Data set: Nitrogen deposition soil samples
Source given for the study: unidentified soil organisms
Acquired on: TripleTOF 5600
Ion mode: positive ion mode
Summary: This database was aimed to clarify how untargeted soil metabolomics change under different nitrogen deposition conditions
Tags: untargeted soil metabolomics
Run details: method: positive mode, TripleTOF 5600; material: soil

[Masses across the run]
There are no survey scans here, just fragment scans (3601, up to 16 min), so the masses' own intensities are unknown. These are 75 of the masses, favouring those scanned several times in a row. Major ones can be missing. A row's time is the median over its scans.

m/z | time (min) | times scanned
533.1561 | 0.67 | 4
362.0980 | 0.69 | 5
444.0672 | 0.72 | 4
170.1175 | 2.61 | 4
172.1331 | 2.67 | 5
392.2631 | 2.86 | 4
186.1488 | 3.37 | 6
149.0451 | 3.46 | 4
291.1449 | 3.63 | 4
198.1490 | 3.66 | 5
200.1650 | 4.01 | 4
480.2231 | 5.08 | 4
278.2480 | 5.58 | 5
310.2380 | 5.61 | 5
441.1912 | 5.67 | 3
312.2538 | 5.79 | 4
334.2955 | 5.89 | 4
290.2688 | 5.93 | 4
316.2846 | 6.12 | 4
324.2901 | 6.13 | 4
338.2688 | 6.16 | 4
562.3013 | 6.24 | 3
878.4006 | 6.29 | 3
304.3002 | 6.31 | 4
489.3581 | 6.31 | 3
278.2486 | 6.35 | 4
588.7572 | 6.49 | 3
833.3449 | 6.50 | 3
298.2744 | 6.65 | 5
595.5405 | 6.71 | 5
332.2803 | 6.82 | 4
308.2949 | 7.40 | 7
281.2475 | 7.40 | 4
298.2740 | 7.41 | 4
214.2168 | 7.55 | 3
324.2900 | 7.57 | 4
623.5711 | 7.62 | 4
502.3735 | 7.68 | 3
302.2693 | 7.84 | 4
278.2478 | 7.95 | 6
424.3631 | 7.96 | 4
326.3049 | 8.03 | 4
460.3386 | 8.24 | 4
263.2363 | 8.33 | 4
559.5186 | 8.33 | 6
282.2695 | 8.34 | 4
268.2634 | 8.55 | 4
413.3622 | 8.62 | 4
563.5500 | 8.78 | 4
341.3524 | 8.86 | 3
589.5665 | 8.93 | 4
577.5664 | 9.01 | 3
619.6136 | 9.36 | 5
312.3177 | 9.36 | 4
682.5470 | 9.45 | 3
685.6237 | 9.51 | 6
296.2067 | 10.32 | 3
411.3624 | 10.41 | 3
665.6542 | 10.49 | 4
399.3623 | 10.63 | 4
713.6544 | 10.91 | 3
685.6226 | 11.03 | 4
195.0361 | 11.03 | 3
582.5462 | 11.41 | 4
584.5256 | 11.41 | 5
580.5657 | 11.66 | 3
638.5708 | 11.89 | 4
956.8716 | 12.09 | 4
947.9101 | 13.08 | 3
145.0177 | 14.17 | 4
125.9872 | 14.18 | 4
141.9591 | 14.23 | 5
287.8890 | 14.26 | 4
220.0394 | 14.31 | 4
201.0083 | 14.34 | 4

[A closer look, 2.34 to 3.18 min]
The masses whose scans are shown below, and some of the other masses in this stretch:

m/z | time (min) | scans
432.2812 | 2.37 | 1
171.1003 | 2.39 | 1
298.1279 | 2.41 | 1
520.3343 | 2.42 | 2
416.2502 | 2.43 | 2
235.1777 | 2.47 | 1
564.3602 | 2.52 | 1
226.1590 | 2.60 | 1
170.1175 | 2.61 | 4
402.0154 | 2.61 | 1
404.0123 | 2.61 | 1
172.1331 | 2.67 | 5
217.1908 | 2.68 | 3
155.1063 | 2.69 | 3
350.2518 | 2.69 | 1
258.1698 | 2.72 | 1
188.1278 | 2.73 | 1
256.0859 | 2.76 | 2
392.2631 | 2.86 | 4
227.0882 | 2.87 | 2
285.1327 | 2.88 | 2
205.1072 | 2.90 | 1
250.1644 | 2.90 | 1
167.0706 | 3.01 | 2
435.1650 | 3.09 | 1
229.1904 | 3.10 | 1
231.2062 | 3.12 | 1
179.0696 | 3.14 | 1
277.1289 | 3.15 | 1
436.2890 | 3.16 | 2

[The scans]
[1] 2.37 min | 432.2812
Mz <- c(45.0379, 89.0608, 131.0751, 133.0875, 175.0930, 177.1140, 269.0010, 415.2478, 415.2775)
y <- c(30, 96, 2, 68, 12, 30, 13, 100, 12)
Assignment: Ion formula C18H42NO10+; adduct and structure open. Class: Organooxygen compounds. A better scan would help confirm this.
Peak formulas, by exact mass: 177.1140: C8H17O4+ | 133.0875: C6H13O3+ | 89.0608: C4H9O2+

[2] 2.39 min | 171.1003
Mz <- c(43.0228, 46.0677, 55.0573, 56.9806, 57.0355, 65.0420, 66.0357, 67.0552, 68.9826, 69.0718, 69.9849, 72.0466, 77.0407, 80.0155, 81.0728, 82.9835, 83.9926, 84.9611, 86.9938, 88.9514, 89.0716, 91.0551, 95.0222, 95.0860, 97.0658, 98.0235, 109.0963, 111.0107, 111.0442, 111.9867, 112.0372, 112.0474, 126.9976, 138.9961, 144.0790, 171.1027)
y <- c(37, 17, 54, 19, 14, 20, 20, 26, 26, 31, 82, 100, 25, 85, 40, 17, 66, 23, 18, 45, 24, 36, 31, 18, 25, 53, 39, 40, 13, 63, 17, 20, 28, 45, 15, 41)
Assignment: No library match. No formula scored well. By mass alone: 95.0860 C7H11+.

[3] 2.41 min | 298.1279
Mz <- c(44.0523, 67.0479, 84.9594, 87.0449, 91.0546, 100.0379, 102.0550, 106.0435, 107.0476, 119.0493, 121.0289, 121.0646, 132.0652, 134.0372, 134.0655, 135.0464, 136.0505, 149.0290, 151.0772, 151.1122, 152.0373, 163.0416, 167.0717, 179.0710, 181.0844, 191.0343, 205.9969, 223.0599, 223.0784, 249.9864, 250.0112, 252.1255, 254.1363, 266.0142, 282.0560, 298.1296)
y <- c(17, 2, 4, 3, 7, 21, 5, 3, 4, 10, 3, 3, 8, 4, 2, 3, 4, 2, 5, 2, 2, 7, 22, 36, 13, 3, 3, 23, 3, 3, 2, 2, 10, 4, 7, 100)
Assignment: Tentative composition C14H20NO6+.
Peak formulas, by exact mass: 298.1296: precursor | 252.1255: C13H18NO4+ (loss of CH2O2) | 223.0599: C11H11O5+ (loss of C3H9NO) | 179.0710: C10H11O3+ (loss of C4H9NO3) | 167.0717: C9H11O3+ (loss of C5H9NO3) | 151.1122: C10H15O+ (loss of C4H5NO5) | 151.0772: C9H11O2+ (loss of C5H9NO4) | 132.0652: C5H10NO3+ (loss of C9H10O3) | 121.0646: C8H9O+ (loss of C6H11NO5) | 121.0289: C7H5O2+ (loss of C7H15NO4) | 119.0493: C8H7O+ (loss of C6H13NO5) | 102.0550: C4H8NO2+ (loss of C10H12O4) | 91.0546: C7H7+ | 87.0449: C4H7O2+

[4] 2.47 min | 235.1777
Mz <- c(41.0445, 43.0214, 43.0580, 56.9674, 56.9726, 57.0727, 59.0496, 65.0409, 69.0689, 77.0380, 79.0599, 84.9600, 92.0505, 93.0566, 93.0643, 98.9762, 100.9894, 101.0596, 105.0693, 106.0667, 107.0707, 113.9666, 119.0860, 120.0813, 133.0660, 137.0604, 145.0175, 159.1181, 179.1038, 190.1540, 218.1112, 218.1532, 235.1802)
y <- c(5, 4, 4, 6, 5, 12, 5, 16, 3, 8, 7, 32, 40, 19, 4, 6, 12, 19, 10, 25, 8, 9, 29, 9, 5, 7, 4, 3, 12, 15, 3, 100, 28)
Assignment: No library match. No formula scored well. Neutral losses: NH3 to 218.1532.

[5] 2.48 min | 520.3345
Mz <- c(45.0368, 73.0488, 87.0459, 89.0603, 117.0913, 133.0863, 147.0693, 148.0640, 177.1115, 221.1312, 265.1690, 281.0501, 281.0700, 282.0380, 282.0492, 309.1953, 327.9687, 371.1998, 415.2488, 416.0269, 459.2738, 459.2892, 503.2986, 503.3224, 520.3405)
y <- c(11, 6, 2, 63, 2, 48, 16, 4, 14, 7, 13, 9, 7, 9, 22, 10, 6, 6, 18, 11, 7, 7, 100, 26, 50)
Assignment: Ion formula C22H50NO12+; adduct and structure open.

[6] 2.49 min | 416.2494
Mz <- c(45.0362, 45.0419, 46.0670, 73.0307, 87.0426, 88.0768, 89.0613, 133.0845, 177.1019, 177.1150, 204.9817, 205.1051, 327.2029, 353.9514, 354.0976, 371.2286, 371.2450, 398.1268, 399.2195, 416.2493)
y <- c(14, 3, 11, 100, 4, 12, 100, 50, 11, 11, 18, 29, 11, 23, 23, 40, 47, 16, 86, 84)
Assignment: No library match. No formula scored well. Neutral losses: CH3NO to 371.2286. By mass alone: 89.0613 C4H9O2+, 88.0768 C4H10NO+. Commonly read as 89.0613 (polyethylene glycol unit), though other structures fit.

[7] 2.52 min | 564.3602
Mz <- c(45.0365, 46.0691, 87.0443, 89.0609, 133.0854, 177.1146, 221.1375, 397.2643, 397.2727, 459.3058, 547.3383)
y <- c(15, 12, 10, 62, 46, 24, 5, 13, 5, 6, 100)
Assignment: Level 4: C24H54NO13+.
Peak formulas, by exact mass: 547.3383: C24H51O13+ (loss of NH3) | 221.1375: C10H21O5+ | 133.0854: C6H13O3+ | 89.0609: C4H9O2+ | 87.0443: C4H7O2+

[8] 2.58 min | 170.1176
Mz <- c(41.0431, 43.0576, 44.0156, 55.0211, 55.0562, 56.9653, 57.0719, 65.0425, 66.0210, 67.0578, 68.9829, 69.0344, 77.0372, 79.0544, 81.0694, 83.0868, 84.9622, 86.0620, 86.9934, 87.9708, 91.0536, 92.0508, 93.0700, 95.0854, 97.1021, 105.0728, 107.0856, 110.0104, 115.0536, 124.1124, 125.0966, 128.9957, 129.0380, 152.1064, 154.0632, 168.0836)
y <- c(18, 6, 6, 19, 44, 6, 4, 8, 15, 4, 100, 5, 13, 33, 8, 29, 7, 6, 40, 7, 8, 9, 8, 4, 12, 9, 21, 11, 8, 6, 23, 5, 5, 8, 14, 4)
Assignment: Ion formula C9H16NO2+; adduct and structure open. Some main peaks are unassigned, so the spectrum may be mixed.

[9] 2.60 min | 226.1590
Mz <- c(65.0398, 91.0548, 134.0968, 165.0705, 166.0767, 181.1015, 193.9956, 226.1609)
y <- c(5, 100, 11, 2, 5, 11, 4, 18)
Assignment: Ion formula C16H20N+; adduct and structure open. Class: Benzene and substituted derivatives.
Peak formulas, by exact mass: 226.1609: precursor | 181.1015: C14H13+ (loss of C2H7N) | 134.0968: C9H12N+ (loss of C7H8) | 91.0548: C7H7+ (loss of C9H13N) | 65.0398: C5H5+ (loss of C11H15N)

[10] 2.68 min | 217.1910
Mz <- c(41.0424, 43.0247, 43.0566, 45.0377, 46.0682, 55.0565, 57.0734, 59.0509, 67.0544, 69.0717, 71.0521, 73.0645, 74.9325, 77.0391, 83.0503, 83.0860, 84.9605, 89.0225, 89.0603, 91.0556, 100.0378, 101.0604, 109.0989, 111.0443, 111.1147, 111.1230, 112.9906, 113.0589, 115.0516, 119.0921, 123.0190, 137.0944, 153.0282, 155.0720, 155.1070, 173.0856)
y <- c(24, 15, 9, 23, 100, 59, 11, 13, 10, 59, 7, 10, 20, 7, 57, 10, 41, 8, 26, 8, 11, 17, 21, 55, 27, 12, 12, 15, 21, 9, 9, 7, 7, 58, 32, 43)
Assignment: Tentative composition C11H25N2O2+. Some main peaks are unassigned, so the spectrum may be mixed.

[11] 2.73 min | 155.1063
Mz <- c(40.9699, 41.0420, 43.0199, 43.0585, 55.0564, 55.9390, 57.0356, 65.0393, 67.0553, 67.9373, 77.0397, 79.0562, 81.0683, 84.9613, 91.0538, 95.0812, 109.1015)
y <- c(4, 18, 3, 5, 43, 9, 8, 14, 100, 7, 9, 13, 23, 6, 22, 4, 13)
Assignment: Ion C9H15O2+, likely [M+H]+ of C9H14O2; structure open.
Peak formulas, by exact mass: 109.1015: C8H13+ (loss of CH2O2) | 91.0538: C7H7+ | 77.0397: C6H5+ | 67.0553: C5H7+ (loss of C4H8O2) | 65.0393: C5H5+ (loss of C4H10O2)

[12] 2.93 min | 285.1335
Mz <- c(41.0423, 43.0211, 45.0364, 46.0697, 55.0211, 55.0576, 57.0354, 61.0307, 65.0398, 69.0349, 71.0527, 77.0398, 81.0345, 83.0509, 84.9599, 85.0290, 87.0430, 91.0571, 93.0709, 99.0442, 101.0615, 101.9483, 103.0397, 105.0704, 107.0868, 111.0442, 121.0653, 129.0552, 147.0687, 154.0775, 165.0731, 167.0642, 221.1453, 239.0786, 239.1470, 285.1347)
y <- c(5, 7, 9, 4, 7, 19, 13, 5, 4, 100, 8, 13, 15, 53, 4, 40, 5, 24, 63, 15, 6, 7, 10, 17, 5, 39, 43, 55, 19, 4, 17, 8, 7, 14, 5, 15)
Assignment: Ion C14H21O6+, likely [M+H]+ of C14H20O6; structure open.
Ranked candidates for C14H20O6 [M+H]+: Cc1ccc(C2OCC(O)C(C(O)C(O)CO)O2)cc1 (0.11) | Cc1ccc(C2OC(CO)C(O)C(C(O)CO)O2)cc1 (0.09) | OCC(O)C1OCc2ccccc2COC1C(O)CO (0.06) | other (0.74)
Peak formulas, by exact mass: 285.1347: precursor | 129.0552: C6H9O3+ (loss of C8H12O3) | 121.0653: C8H9O+ (loss of C6H12O5) | 111.0442: C6H7O2+ (loss of C8H14O4) | 107.0868: C8H11+ (loss of C6H10O6) | 105.0704: C8H9+ (loss of C6H12O6) | 103.0397: C4H7O3+ (loss of C10H14O3) | 101.0615: C5H9O2+ (loss of C9H12O4) | 99.0442: C5H7O2+ (loss of C9H14O4) | 93.0709: C7H9+ (loss of C7H12O6) | 87.0430: C4H7O2+ (loss of C10H14O4) | 85.0290: C4H5O2+ | 83.0509: C5H7O+ | 81.0345: C5H5O+ | 77.0398: C6H5+ | 69.0349: C4H5O+

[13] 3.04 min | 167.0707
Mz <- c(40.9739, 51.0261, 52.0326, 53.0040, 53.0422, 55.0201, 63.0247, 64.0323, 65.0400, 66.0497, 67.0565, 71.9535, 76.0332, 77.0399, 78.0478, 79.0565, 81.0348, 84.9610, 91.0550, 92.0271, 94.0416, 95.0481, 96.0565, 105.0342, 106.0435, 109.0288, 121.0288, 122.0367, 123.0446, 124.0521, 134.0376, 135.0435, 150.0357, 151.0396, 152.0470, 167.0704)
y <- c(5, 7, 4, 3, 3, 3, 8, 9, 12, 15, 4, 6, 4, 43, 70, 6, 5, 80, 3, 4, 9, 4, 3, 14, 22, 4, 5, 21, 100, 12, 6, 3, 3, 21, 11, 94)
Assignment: Ion C9H11O3+, likely [M+H]+ of C9H10O3; structure open.
Peak formulas, by exact mass: 167.0704: precursor | 151.0396: C8H7O3+ (loss of CH4) | 123.0446: C7H7O2+ (loss of C2H4O) | 121.0288: C7H5O2+ (loss of C2H6O) | 109.0288: C6H5O2+ (loss of C3H6O) | 105.0342: C7H5O+ (loss of C2H6O2) | 95.0481: C6H7O+ (loss of C3H4O2) | 81.0348: C5H5O+ (loss of C4H6O2) | 77.0399: C6H5+ (loss of C3H6O3) | 65.0400: C5H5+ (loss of C4H6O3)

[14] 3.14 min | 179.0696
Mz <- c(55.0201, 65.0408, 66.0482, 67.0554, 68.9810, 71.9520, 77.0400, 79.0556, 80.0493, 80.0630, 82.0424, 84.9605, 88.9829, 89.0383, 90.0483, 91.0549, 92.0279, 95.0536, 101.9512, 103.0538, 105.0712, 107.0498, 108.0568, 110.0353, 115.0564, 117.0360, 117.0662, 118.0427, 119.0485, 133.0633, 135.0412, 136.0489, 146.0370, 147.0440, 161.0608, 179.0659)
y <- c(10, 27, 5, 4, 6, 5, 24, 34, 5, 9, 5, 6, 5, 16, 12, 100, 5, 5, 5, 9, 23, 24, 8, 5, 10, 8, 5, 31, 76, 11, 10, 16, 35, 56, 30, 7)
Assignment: Ion C10H11O3+, likely [M+H]+ of C10H10O3; structure open.
Ranked candidates for C10H10O3 [M+H]+: Coniferyl aldehyde, COc1cc(C=CC=O)ccc1O (0.14) | 3-(3-hydroxy-4-methoxyphenyl)prop-2-enal, COc1ccc(C=CC=O)cc1O (0.14) | 3-(2-hydroxy-3-methoxyphenyl)prop-2-enal, COc1cccc(C=CC=O)c1O (0.05) | 3-(3-hydroxy-2-methoxyphenyl)prop-2-enal, COc1c(O)cccc1C=CC=O (0.04) | other (0.63)
Peak formulas, by exact mass: 161.0608: C10H9O2+ (loss of H2O) | 147.0440: C9H7O2+ (loss of CH4O) | 119.0485: C8H7O+ (loss of C2H4O2) | 107.0498: C7H7O+ (loss of C3H4O2) | 105.0712: C8H9+ (loss of C2H2O3) | 103.0538: C8H7+ (loss of C2H4O3) | 91.0549: C7H7+ (loss of C3H4O3) | 89.0383: C7H5+ (loss of C3H6O3) | 79.0556: C6H7+ (loss of C4H4O3) | 77.0400: C6H5+ (loss of C4H6O3) | 67.0554: C5H7+ (loss of C5H4O3)

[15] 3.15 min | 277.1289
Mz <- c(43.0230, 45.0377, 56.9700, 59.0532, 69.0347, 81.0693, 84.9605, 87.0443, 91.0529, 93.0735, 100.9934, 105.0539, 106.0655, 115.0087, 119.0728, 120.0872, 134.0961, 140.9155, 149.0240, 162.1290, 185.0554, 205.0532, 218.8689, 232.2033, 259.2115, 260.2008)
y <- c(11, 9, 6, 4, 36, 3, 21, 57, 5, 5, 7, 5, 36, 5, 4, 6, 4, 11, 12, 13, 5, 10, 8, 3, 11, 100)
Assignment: Tentative composition C12H21O7+. Another ion of the same compound would help confirm this.

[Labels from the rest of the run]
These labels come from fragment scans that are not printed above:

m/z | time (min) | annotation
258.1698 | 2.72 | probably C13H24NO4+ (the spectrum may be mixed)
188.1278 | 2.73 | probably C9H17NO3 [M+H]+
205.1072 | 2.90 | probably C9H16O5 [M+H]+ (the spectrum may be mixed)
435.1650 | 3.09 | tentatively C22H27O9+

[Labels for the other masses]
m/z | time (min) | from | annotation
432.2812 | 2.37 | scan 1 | probably C18H42NO10+
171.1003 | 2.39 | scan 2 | unlabelled
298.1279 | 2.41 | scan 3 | tentatively C14H20NO6+
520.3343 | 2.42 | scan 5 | probably C22H50NO12+
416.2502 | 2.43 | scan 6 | unlabelled
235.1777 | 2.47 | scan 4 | unlabelled
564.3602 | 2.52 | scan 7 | C24H54NO13+
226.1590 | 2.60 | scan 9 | C16H20N+
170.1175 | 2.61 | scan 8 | probably C9H16NO2+ (the spectrum may be mixed)
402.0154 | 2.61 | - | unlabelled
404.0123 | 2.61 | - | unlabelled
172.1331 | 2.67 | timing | probably [M+NH4]+ of the molecule that gives 155.1063 (C9H14O2)
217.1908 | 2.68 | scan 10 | tentatively C11H25N2O2+ (the spectrum may be mixed)
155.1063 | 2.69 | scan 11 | probably C9H14O2 [M+H]+
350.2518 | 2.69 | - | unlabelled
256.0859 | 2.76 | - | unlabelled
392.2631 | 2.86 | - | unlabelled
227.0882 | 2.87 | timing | probably [M+Na]+ of the molecule that gives 205.1072 (C9H16O5)
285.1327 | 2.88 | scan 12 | probably C14H20O6 [M+H]+
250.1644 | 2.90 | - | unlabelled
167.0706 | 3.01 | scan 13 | probably C9H10O3 [M+H]+
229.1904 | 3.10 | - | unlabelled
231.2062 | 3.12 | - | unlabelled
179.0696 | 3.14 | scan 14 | probably C10H10O3 [M+H]+
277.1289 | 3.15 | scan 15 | tentatively C12H21O7+
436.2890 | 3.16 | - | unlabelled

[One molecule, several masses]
- At 2.69 min, 2 masses probably come from one molecule, C9H14O2: 155.1063 [M+H]+ and 172.1331 [M+NH4]+.
- At 2.90 min, 2 masses probably come from one molecule, C9H16O5: 205.1072 [M+H]+ and 227.0882 [M+Na]+.